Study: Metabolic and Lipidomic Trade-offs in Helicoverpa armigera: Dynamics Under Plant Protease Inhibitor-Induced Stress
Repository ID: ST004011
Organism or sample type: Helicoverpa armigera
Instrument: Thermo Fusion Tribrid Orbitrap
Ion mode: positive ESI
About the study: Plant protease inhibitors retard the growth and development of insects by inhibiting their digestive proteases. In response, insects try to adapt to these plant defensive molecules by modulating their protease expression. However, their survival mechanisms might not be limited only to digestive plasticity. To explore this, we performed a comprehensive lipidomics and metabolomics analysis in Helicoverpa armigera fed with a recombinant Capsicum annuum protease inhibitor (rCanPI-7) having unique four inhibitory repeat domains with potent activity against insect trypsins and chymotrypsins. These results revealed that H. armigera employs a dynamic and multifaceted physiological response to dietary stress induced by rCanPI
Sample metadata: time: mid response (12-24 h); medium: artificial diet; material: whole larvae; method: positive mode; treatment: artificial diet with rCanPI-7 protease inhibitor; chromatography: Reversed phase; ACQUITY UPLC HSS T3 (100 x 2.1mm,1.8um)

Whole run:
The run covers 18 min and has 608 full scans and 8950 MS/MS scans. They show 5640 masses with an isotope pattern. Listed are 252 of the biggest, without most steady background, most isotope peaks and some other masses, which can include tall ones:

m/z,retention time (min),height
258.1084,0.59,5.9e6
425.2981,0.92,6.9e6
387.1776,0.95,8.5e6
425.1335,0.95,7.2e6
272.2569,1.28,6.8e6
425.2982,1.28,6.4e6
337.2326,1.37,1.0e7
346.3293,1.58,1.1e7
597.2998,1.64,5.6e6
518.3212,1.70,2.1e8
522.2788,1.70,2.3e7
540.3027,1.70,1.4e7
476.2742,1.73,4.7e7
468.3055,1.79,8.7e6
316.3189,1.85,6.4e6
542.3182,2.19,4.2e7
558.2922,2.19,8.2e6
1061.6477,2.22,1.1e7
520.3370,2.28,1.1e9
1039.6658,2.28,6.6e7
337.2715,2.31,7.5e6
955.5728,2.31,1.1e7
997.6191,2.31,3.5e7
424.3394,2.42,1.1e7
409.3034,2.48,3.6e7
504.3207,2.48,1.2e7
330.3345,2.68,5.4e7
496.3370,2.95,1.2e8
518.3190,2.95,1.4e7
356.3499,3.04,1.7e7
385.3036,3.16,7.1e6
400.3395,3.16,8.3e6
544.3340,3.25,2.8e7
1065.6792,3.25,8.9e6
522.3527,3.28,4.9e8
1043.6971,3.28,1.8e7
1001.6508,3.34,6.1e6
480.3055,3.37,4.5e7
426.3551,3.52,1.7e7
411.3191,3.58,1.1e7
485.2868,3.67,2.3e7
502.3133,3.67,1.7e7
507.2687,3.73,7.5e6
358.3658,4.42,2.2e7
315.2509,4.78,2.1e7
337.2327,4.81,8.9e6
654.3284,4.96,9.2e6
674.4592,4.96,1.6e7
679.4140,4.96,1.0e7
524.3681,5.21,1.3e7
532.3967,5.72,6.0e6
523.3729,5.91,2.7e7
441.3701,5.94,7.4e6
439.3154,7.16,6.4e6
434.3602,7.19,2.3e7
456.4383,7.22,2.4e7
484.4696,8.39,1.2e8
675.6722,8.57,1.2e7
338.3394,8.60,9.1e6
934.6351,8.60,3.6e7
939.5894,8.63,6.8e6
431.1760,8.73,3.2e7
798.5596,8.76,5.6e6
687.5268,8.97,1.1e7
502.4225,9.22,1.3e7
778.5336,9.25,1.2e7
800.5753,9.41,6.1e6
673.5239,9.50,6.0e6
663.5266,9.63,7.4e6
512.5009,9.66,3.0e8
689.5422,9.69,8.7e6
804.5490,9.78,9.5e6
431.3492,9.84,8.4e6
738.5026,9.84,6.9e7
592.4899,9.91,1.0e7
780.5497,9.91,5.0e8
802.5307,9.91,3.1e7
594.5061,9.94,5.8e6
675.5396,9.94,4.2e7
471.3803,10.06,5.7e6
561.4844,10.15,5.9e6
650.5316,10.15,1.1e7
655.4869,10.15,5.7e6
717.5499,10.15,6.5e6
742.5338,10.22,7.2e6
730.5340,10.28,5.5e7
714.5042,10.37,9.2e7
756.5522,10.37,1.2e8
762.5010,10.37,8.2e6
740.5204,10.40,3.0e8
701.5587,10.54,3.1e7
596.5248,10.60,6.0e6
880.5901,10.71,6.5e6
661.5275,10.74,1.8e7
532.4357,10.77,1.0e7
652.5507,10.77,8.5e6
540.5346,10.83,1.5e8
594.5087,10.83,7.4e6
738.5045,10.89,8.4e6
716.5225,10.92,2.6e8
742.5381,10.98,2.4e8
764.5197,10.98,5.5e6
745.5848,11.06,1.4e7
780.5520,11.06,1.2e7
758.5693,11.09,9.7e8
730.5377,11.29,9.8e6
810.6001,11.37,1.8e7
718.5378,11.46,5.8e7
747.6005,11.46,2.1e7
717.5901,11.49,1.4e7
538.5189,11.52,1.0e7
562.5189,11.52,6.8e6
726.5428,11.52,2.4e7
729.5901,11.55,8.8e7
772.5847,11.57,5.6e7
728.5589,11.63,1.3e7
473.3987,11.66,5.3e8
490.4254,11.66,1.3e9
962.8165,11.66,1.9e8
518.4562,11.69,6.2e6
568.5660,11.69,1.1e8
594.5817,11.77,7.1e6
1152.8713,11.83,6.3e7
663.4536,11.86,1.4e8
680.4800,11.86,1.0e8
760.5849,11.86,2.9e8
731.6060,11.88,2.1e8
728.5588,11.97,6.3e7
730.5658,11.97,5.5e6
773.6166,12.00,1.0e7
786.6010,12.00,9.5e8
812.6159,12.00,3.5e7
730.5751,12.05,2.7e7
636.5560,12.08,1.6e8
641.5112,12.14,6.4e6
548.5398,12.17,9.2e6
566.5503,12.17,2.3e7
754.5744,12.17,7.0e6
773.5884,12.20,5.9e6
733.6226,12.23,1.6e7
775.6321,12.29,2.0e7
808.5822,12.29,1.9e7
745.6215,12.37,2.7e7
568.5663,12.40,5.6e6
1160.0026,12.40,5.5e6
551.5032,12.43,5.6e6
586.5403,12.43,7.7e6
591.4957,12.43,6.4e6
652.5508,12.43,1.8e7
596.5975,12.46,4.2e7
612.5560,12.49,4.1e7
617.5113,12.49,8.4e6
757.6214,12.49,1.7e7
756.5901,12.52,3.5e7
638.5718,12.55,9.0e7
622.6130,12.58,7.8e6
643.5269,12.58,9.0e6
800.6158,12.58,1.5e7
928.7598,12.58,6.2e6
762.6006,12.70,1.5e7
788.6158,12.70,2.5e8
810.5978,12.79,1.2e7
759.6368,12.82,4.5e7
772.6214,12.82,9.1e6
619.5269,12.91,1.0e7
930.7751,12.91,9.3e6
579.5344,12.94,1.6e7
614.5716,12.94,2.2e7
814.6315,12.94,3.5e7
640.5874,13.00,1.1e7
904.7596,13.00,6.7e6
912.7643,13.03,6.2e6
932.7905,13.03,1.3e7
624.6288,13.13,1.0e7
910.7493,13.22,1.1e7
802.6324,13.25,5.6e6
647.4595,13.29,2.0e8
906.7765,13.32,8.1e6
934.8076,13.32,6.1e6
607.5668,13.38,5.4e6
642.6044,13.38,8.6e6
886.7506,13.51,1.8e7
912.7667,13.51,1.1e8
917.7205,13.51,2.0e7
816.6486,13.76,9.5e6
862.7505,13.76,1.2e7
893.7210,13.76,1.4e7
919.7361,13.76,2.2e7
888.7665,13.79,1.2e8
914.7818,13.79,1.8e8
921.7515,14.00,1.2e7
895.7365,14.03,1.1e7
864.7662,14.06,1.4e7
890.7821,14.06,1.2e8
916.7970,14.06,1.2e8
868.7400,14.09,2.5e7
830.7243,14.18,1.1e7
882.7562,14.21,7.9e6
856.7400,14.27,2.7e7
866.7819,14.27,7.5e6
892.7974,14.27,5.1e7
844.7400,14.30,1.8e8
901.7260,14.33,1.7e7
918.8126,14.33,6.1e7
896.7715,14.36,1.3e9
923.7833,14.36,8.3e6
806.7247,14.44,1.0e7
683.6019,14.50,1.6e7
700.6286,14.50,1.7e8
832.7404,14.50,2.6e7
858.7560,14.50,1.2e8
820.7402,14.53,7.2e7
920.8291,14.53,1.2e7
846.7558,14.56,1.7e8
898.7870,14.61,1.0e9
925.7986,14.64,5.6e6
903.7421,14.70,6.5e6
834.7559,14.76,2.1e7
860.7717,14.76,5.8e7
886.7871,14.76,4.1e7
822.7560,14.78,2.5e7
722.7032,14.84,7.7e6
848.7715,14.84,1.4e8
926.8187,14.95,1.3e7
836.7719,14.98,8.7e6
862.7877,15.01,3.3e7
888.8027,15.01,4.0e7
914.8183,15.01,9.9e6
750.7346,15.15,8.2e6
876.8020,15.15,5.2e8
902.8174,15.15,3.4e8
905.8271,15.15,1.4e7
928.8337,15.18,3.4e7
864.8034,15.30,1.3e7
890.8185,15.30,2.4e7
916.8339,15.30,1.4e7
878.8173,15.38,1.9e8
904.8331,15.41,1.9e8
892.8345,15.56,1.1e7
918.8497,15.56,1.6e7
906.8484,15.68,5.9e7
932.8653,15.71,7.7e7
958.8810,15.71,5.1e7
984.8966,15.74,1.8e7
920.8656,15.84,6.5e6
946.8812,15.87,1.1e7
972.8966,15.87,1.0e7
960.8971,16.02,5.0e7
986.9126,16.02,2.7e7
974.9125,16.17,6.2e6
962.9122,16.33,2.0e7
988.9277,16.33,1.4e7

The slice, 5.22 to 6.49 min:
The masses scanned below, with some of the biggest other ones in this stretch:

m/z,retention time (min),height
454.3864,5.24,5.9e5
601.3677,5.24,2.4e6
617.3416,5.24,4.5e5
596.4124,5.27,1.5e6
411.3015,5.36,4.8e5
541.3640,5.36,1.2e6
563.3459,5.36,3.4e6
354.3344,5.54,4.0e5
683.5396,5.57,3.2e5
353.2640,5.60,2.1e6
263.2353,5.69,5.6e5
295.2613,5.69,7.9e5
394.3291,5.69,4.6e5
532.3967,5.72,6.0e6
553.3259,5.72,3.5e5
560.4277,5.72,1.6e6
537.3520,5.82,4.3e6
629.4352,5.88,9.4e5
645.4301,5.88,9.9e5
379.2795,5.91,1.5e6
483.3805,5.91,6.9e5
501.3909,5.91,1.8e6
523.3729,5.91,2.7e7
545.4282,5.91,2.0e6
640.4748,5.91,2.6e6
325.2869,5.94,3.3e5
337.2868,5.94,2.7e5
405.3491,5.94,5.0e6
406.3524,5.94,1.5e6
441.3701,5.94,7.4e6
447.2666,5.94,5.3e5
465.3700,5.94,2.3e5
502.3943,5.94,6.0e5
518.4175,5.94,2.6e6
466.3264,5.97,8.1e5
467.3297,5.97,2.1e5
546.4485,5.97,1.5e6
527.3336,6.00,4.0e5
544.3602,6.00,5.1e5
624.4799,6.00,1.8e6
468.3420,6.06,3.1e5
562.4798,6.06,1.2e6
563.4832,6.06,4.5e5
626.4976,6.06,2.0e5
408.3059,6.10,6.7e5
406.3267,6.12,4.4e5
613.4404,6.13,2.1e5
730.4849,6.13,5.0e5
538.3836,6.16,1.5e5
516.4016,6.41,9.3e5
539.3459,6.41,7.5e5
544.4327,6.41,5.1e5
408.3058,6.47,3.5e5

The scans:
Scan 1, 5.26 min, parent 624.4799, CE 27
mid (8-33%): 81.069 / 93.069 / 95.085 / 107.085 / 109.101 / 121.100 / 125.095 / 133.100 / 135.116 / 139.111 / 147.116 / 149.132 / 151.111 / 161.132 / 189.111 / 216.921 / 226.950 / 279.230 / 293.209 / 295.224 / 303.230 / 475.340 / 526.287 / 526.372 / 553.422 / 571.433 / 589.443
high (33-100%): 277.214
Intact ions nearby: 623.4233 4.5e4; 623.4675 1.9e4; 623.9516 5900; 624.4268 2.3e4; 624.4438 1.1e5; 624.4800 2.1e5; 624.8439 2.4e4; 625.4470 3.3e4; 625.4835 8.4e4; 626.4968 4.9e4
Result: Composition C36H66NO7+; not identified further. This scan alone may not settle the call. Confidence 0.92.
Fragment ions:
- 589.443 C36H61O6+ (loss of H2O + NH3)
- 571.433 C36H59O5+ (loss of 2 H2O + NH3)
- 553.422 C36H57O4+
- 526.372 C29H52NO7+ (loss of C7H14)
- 303.230 C20H31O2+
- 295.224 C18H31O3+
- 293.209 C18H29O3+
- 279.230 C18H31O2+
- 277.214 C18H29O2+
- 189.111 C9H17O4+
- 161.132 C12H17+
- 151.111 C10H15O+
- 149.132 C11H17+
- 147.116 C11H15+
- 139.111 C9H15O+
- 135.116 C10H15+
- 133.100 C10H13+
- 125.095 C8H13O+
- 121.100 C9H13+
- 109.101 C8H13+
- 107.085 C8H11+
- 95.085 C7H11+
- 93.069 C7H9+
- 81.069 C6H9+

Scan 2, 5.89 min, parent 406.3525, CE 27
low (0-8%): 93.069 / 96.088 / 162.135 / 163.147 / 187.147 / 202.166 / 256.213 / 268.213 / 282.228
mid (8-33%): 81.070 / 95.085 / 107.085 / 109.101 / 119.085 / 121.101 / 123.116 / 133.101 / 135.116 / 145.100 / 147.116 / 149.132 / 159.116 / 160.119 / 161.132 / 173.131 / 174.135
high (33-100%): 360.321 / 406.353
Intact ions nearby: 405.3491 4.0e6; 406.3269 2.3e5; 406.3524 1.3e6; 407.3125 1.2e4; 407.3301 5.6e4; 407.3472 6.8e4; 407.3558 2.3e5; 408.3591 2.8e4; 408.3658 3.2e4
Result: Best ion formula, uncertain: C30H45+. What was isolated is the M+1 isotope of that ion. Confidence 0.87.

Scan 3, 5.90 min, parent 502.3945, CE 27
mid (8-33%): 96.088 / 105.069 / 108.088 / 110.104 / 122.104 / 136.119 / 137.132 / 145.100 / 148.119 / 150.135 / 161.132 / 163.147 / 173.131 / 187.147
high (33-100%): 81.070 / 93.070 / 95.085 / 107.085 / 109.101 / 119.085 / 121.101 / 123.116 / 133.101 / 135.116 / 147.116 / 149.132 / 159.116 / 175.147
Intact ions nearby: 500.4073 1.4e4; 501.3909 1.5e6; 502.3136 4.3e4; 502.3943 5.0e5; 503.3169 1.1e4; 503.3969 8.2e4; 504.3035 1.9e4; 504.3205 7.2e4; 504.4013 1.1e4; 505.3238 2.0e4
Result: Composition C32H53O4+; not identified further. Confidence 0.92. Likely class: Prenol lipids. What was isolated is the M+1 isotope of that ion.

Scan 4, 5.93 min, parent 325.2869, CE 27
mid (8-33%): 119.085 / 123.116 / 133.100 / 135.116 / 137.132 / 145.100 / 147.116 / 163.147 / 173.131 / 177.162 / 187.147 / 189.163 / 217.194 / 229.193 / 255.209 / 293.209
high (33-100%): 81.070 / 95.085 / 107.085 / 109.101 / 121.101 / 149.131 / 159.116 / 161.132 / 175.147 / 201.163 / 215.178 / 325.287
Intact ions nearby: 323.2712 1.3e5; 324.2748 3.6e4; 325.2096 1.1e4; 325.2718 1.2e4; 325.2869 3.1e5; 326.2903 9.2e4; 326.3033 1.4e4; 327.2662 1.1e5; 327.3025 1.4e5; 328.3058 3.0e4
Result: Composition C24H37+; not identified further. This scan alone may not settle the call. Confidence 0.91.
Fragment ions:
- 325.287 precursor
- 255.209 C19H27+ (loss of C5H10)
- 229.193 C17H25+ (loss of C7H12)
- 217.194 C16H25+
- 215.178 C16H23+
- 201.163 C15H21+
- 189.163 C14H21+
- 187.147 C14H19+
- 177.162 C13H21+
- 175.147 C13H19+
- 173.131 C13H17+
- 163.147 C12H19+
- 161.132 C12H17+
- 159.116 C12H15+
- 149.131 C11H17+
- 147.116 C11H15+
- 145.100 C11H13+
- 137.132 C10H17+
- 135.116 C10H15+
- 133.100 C10H13+
- 123.116 C9H15+
- 121.101 C9H13+
- 119.085 C9H11+
- 109.101 C8H13+
- 107.085 C8H11+
- 95.085 C7H11+
- 81.070 C6H9+

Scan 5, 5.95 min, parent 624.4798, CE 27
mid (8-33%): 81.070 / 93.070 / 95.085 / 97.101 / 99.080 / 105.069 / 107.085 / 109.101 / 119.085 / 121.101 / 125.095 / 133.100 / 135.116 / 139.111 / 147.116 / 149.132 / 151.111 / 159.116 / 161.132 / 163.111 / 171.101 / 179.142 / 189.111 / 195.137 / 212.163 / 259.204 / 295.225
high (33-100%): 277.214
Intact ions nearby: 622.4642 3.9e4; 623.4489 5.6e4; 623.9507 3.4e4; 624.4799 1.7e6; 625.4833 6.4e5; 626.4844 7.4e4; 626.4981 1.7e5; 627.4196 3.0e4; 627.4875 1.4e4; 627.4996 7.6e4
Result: Best ion formula, uncertain: C36H66NO7+. Confidence 0.51.
Fragment ions:
- 295.225 C18H31O3+
- 277.214 C18H29O2+
- 259.204 C18H27O+
- 212.163 C12H22NO2+
- 195.137 C12H19O2+
- 189.111 C9H17O4+
- 179.142 C12H19O+
- 171.101 C9H15O3+
- 163.111 C11H15O+
- 161.132 C12H17+
- 159.116 C12H15+
- 151.111 C10H15O+
- 149.132 C11H17+
- 147.116 C11H15+
- 139.111 C9H15O+
- 135.116 C10H15+
- 133.100 C10H13+
- 125.095 C8H13O+
- 121.101 C9H13+
- 119.085 C9H11+
- 109.101 C8H13+
- 107.085 C8H11+
- 105.069 C8H9+
- 99.080 C6H11O+
- 97.101 C7H13+
- 95.085 C7H11+
- 93.070 C7H9+
- 81.070 C6H9+

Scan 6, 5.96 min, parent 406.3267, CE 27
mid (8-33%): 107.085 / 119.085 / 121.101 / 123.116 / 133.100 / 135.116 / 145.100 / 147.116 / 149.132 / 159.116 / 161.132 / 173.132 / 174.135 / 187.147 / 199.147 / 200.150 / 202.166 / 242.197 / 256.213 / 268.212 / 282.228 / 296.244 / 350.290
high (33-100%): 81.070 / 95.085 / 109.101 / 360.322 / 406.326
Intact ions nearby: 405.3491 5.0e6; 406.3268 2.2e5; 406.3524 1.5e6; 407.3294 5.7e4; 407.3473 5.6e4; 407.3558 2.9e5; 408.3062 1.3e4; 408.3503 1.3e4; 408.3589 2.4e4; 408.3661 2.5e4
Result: C23H45NNaO3+; most likely C23H45NO3 as [M+Na]+. No structure assigned. This ion alone may not settle the call. Confidence 0.83. The spectrum may be mixed.
Fragment ions:
- 406.326 precursor
- 360.322 C22H43NNaO+ (loss of CH2O2)
- 187.147 C14H19+
- 173.132 C13H17+
- 161.132 C12H17+
- 159.116 C12H15+
- 149.132 C11H17+
- 147.116 C11H15+
- 145.100 C11H13+
- 135.116 C10H15+
- 133.100 C10H13+
- 123.116 C9H15+
- 121.101 C9H13+
- 119.085 C9H11+
- 109.101 C8H13+
- 107.085 C8H11+
- 95.085 C7H11+
- 81.070 C6H9+

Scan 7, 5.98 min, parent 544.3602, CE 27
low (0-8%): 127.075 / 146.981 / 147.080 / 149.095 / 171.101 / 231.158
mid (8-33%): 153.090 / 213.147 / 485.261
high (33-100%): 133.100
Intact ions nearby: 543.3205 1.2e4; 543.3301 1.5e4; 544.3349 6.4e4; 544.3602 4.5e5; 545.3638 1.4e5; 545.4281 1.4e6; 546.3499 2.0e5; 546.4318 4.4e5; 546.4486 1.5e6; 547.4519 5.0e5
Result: Best ion formula, uncertain: C32H50NO6+. Confidence 0.69.
Fragment ions:
- 231.158 C12H23O4+
- 213.147 C12H21O3+
- 171.101 C9H15O3+
- 153.090 C9H13O2+
- 149.095 C10H13O+
- 147.080 C10H11O+
- 133.100 C10H13+
- 127.075 C7H11O2+

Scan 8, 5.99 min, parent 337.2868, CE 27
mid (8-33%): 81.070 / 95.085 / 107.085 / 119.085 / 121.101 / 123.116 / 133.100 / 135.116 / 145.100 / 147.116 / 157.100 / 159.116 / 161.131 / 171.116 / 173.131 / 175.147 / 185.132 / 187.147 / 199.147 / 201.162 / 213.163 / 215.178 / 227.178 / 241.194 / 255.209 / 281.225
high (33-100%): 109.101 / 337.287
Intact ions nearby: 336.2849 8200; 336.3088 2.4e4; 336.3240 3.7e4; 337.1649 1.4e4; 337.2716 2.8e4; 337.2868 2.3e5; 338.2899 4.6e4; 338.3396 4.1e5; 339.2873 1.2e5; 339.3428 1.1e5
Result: Best ion formula, uncertain: C25H37+. Confidence 0.77.
Fragment ions:
- 337.287 precursor
- 281.225 C21H29+ (loss of C4H8)
- 255.209 C19H27+ (loss of C6H10)
- 241.194 C18H25+ (loss of C7H12)
- 227.178 C17H23+
- 215.178 C16H23+
- 213.163 C16H21+
- 201.162 C15H21+
- 199.147 C15H19+
- 187.147 C14H19+
- 185.132 C14H17+
- 175.147 C13H19+
- 173.131 C13H17+
- 171.116 C13H15+
- 161.131 C12H17+
- 159.116 C12H15+
- 157.100 C12H13+
- 147.116 C11H15+
- 145.100 C11H13+
- 135.116 C10H15+
- 133.100 C10H13+
- 123.116 C9H15+
- 121.101 C9H13+
- 119.085 C9H11+
- 109.101 C8H13+
- 107.085 C8H11+
- 95.085 C7H11+
- 81.070 C6H9+

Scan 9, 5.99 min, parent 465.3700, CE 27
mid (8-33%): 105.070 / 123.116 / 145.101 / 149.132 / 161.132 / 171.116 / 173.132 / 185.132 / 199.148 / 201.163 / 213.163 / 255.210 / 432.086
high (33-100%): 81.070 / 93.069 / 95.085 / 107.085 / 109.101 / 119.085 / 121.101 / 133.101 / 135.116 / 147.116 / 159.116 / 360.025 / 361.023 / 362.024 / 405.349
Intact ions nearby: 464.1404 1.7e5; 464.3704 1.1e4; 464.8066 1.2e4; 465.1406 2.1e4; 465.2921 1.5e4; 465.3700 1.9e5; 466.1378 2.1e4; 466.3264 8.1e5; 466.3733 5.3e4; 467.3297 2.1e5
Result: Best ion formula, uncertain: C32H49O2+. Confidence 0.67.
Fragment ions:
- 405.349 C30H45+ (loss of C2H4O2)
- 255.210 C19H27+
- 213.163 C16H21+
- 201.163 C15H21+
- 199.148 C15H19+
- 185.132 C14H17+
- 173.132 C13H17+
- 171.116 C13H15+
- 161.132 C12H17+
- 159.116 C12H15+
- 149.132 C11H17+
- 147.116 C11H15+
- 145.101 C11H13+
- 135.116 C10H15+
- 133.101 C10H13+
- 123.116 C9H15+
- 121.101 C9H13+
- 119.085 C9H11+
- 109.101 C8H13+
- 107.085 C8H11+
- 105.070 C8H9+
- 95.085 C7H11+
- 93.069 C7H9+
- 81.070 C6H9+

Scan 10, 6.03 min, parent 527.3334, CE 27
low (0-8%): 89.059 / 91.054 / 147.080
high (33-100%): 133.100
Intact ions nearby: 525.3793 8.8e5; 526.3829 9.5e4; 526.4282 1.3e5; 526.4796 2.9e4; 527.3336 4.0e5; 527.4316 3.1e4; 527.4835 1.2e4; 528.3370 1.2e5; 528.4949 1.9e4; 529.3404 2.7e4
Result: C32H47O6+; most likely C32H46O6 as [M+H]+. No structure assigned. Confidence 0.78.
Fragment ions:
- 147.080 C10H11O+
- 133.100 C10H13+
- 91.054 C7H7+

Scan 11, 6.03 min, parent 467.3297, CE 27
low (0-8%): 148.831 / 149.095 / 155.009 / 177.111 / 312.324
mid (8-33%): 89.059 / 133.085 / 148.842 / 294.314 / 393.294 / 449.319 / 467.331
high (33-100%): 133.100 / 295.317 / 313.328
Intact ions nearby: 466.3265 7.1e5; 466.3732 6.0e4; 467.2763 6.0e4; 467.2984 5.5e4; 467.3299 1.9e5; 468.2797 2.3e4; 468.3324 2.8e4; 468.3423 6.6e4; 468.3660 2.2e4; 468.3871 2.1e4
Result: Best ion formula, uncertain: C23H49NO6P+. What was isolated is the M+1 isotope of that ion.

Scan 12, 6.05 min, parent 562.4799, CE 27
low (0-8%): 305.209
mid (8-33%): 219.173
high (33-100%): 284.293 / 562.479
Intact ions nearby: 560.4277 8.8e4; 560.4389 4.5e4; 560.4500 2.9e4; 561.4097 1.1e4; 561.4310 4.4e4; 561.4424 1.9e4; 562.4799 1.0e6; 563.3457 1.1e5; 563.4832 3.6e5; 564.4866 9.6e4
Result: Best ion formula, uncertain: C35H64NO4+. Confidence 0.86.
Fragment ions:
- 562.479 precursor
- 305.209 C19H29O3+
- 284.293 C18H38NO+
- 219.173 C15H23O+

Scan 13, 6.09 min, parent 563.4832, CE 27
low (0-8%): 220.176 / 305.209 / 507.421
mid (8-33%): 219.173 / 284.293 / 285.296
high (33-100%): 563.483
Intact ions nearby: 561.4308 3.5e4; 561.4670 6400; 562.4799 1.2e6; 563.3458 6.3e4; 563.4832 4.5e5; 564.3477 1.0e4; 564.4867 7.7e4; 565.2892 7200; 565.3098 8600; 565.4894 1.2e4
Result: Best ion formula, uncertain: C35H64NO4+. What was isolated is the M+1 isotope of that ion. Confidence 0.85.

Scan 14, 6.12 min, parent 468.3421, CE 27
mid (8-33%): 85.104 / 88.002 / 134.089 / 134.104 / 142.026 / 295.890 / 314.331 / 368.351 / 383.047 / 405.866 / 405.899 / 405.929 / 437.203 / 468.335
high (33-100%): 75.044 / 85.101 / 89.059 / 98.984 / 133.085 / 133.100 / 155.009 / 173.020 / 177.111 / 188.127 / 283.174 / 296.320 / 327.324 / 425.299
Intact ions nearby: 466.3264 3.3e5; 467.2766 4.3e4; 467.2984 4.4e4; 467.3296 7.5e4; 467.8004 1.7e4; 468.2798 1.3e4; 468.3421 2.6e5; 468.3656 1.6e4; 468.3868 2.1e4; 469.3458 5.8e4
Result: A weak lead: LPE O-18:0, C23H50NO6P, [M+H]+. This scan alone may not settle the call. Confidence 0.68.
Fragment ions:
- 425.299 C21H46O6P+ (loss of C2H5N)
- 368.351 C23H46NO2+
- 327.324 C21H43O2+
- 188.127 C9H18NO3+
- 173.020 C3H10O6P+
- 155.009 C3H8O5P+
- 142.026 C2H9NO4P+
- 133.100 C10H13+
- 98.984 H4O4P+
- 88.002 C2H2NO3+
- 85.101 C6H13+
- 75.044 C3H7O2+

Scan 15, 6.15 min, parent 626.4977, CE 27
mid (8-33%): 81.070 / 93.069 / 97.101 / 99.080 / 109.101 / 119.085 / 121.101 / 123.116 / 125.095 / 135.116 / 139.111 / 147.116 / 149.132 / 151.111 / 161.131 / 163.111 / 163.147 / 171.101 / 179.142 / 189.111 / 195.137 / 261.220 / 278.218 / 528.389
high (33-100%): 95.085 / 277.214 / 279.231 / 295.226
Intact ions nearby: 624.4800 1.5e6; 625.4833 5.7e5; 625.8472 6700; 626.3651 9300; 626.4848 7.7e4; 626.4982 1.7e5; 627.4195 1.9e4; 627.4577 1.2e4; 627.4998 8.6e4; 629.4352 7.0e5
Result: Best ion formula, uncertain: C36H68NO7+. Confidence 0.74.
Fragment ions:
- 528.389 C29H54NO7+ (loss of C7H14)
- 295.226 C18H31O3+
- 279.231 C18H31O2+
- 277.214 C18H29O2+
- 261.220 C18H29O+
- 195.137 C12H19O2+
- 189.111 C9H17O4+
- 179.142 C12H19O+
- 171.101 C9H15O3+
- 163.147 C12H19+
- 163.111 C11H15O+
- 161.131 C12H17+
- 151.111 C10H15O+
- 149.132 C11H17+
- 147.116 C11H15+
- 139.111 C9H15O+
- 135.116 C10H15+
- 125.095 C8H13O+
- 123.116 C9H15+
- 121.101 C9H13+
- 119.085 C9H11+
- 109.101 C8H13+
- 99.080 C6H11O+
- 97.101 C7H13+
- 95.085 C7H11+
- 93.069 C7H9+
- 81.070 C6H9+

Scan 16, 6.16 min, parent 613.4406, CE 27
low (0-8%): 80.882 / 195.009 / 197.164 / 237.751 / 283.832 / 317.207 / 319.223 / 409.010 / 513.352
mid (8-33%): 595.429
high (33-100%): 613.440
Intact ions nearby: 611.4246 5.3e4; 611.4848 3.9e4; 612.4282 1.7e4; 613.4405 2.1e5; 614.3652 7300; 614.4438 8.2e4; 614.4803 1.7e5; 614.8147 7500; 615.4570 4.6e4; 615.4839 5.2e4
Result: C36H62NaO6+; most likely C36H62O6 as [M+Na]+. No structure assigned. Confidence 0.76.
Candidates for C36H62O6 [M+Na]+, with the chance of each:
- CCCCCC1OC1CC=CCCCCCCCC(=O)OOC(=O)CCCCCCCC=CCC1OC1CCCCC (in silico) 0.12
- something else 0.88
Fragment ions:
- 613.440 precursor
- 595.429 C36H60NaO5+ (loss of H2O)
- 513.352 C30H50NaO5+

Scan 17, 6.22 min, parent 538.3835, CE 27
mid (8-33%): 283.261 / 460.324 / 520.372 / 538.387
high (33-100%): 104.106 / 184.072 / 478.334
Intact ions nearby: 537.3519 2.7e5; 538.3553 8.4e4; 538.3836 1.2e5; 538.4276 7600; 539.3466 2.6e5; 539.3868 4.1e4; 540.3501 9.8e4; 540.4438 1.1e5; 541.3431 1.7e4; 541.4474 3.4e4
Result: Likely the lipid LPC 19:0 (C27H56NO7P, [M+H]+). Confidence 0.77.
Fragment ions:
- 538.387 precursor
- 520.372 C27H55NO6P+ (loss of H2O)
- 283.261 C18H35O2+
- 184.072 C5H15NO4P+
- 104.106 C5H14NO+

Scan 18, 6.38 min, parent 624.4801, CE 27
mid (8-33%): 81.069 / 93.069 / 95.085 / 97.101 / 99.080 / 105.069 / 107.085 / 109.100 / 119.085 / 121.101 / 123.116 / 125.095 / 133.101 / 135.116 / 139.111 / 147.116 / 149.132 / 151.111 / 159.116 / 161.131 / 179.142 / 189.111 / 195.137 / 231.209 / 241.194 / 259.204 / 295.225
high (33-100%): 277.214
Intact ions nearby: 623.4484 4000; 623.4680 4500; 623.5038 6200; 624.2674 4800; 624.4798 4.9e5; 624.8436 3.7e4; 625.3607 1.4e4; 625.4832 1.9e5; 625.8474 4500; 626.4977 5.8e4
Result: Best ion formula, uncertain: C36H66NO7+. Confidence 0.51.
Fragment ions:
- 295.225 C18H31O3+
- 277.214 C18H29O2+
- 259.204 C18H27O+
- 241.194 C18H25+
- 231.209 C17H27+
- 195.137 C12H19O2+
- 189.111 C9H17O4+
- 179.142 C12H19O+
- 161.131 C12H17+
- 159.116 C12H15+
- 151.111 C10H15O+
- 149.132 C11H17+
- 147.116 C11H15+
- 139.111 C9H15O+
- 135.116 C10H15+
- 133.101 C10H13+
- 125.095 C8H13O+
- 123.116 C9H15+
- 121.101 C9H13+
- 119.085 C9H11+
- 109.100 C8H13+
- 107.085 C8H11+
- 105.069 C8H9+
- 99.080 C6H11O+
- 97.101 C7H13+
- 95.085 C7H11+
- 93.069 C7H9+
- 81.069 C6H9+

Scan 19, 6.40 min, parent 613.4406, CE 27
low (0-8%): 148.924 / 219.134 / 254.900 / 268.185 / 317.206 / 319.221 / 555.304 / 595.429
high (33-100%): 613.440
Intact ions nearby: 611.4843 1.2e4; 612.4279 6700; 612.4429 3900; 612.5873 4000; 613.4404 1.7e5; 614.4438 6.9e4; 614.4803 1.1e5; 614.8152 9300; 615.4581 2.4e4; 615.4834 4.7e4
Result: Best ion formula, uncertain: C36H62NaO6+. This scan alone may not settle the call. Confidence 0.72.
Fragment ions:
- 613.440 precursor
- 595.429 C36H60NaO5+ (loss of H2O)
- 319.221 C18H32NaO3+
- 219.134 C12H20NaO2+

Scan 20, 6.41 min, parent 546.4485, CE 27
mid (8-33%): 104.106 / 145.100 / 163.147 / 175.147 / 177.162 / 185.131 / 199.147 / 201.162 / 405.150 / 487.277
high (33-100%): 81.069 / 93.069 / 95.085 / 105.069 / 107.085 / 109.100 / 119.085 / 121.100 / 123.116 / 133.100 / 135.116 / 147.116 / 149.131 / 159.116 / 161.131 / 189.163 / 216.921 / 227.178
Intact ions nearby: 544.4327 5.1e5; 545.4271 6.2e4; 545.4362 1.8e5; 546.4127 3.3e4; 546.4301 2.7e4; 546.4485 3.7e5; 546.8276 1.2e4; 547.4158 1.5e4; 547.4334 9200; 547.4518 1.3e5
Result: Best ion formula, uncertain: C34H60NO4+. Confidence 0.62.
Fragment ions:
- 227.178 C17H23+
- 201.162 C15H21+
- 199.147 C15H19+
- 189.163 C14H21+
- 185.131 C14H17+
- 177.162 C13H21+
- 175.147 C13H19+
- 163.147 C12H19+
- 161.131 C12H17+
- 159.116 C12H15+
- 149.131 C11H17+
- 147.116 C11H15+
- 145.100 C11H13+
- 135.116 C10H15+
- 133.100 C10H13+
- 123.116 C9H15+
- 121.100 C9H13+
- 119.085 C9H11+
- 109.100 C8H13+
- 107.085 C8H11+
- 105.069 C8H9+
- 95.085 C7H11+
- 93.069 C7H9+
- 81.069 C6H9+

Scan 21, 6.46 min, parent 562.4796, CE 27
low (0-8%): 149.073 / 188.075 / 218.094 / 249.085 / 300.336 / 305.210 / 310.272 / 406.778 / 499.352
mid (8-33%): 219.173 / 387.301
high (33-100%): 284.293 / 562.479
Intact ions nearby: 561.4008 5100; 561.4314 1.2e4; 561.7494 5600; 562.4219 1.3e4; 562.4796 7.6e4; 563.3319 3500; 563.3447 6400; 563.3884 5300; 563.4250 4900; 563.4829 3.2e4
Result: Best ion formula, uncertain: C35H64NO4+. Confidence 0.86.
Fragment ions:
- 562.479 precursor
- 310.272 C19H36NO2+
- 305.210 C19H29O3+
- 284.293 C18H38NO+
- 219.173 C15H23O+

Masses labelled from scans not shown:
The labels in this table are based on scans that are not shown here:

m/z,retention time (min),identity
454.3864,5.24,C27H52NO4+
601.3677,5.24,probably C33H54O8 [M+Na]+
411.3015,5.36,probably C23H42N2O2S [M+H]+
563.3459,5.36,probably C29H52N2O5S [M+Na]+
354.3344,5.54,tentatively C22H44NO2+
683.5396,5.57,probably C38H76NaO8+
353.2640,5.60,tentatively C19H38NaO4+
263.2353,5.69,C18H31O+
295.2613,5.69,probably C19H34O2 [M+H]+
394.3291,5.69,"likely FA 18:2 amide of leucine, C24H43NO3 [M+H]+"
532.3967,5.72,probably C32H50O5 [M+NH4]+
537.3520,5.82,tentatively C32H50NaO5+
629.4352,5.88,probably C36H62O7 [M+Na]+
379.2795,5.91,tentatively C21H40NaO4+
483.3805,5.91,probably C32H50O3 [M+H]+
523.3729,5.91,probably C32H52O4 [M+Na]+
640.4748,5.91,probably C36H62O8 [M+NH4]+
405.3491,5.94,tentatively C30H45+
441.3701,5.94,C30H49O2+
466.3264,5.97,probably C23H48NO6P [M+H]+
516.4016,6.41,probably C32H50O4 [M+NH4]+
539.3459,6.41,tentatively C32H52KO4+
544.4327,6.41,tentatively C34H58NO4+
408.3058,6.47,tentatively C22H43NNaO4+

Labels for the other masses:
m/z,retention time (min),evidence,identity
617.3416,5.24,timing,probably [M+K]+ of the molecule that gives 601.3677 (C33H54O8)
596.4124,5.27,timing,probably [M+NH4]+ of the molecule that gives 601.3677 (C33H54O8)
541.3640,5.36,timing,probably [M+H]+ of the molecule that gives 563.3459 (C29H52N2O5S)
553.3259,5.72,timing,probably [M+K]+ of the molecule that gives 532.3967 (C32H50O5)
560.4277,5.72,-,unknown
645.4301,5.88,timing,probably [M+Na]+ of the molecule that gives 640.4748 (C36H62O8)
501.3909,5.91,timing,probably [M+H]+ of the molecule that gives 523.3729 (C32H52O4)
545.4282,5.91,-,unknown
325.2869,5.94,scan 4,probably C24H37+
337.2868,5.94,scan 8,tentatively C25H37+
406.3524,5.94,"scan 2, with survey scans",probably an isotope peak of 405.3491
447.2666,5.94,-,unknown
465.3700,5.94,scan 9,tentatively C32H49O2+
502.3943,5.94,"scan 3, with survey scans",probably an isotope peak of 501.3909
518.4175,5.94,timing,probably [M+NH4]+ of the molecule that gives 523.3729 (C32H52O4)
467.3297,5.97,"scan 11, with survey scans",probably an isotope peak of 466.3264
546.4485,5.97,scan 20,tentatively C34H60NO4+
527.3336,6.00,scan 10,probably C32H46O6 [M+H]+
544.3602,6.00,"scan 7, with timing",probably [M+NH4]+ of the molecule that gives 527.3336 (C32H46O6)
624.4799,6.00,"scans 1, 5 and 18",probably C36H66NO7+
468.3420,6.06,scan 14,"tentatively LPE O-18:0, C23H50NO6P [M+H]+"
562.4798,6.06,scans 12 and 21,tentatively C35H64NO4+
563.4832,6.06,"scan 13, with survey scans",probably an isotope peak of 562.4798
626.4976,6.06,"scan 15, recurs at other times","tentatively C36H68NO7+ (perhaps background, or a peak's tail)"
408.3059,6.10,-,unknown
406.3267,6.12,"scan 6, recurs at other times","probably C23H45NO3 [M+Na]+ (the spectrum may be mixed) (perhaps background, or a peak's tail)"
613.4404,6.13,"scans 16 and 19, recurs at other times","probably C36H62O6 [M+Na]+ (perhaps background, or a peak's tail)"
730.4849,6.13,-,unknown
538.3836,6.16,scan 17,"likely LPC 19:0, C27H56NO7P [M+H]+, often an added standard"

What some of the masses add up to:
- At 5.24 min, 3 masses probably come from one molecule, C33H54O8: 601.3677 [M+Na]+, 596.4124 [M+NH4]+ and 617.3416 [M+K]+.
- At 5.36 min, 2 masses probably come from one molecule, C29H52N2O5S: 563.3459 [M+Na]+ and 541.3640 [M+H]+.
- At 5.72 min, 2 masses probably come from one molecule, C32H50O5: 532.3967 [M+NH4]+ and 553.3259 [M+K]+.
- At 5.91 min, 3 masses probably come from one molecule, C32H52O4: 523.3729 [M+Na]+, 501.3909 [M+H]+ and 518.4175 [M+NH4]+.
- At 5.91 min, 2 masses probably come from one molecule, C36H62O8: 640.4748 [M+NH4]+ and 645.4301 [M+Na]+.
- At 6.00 min, 2 masses probably come from one molecule, C32H46O6: 527.3336 [M+H]+ and 544.3602 [M+NH4]+.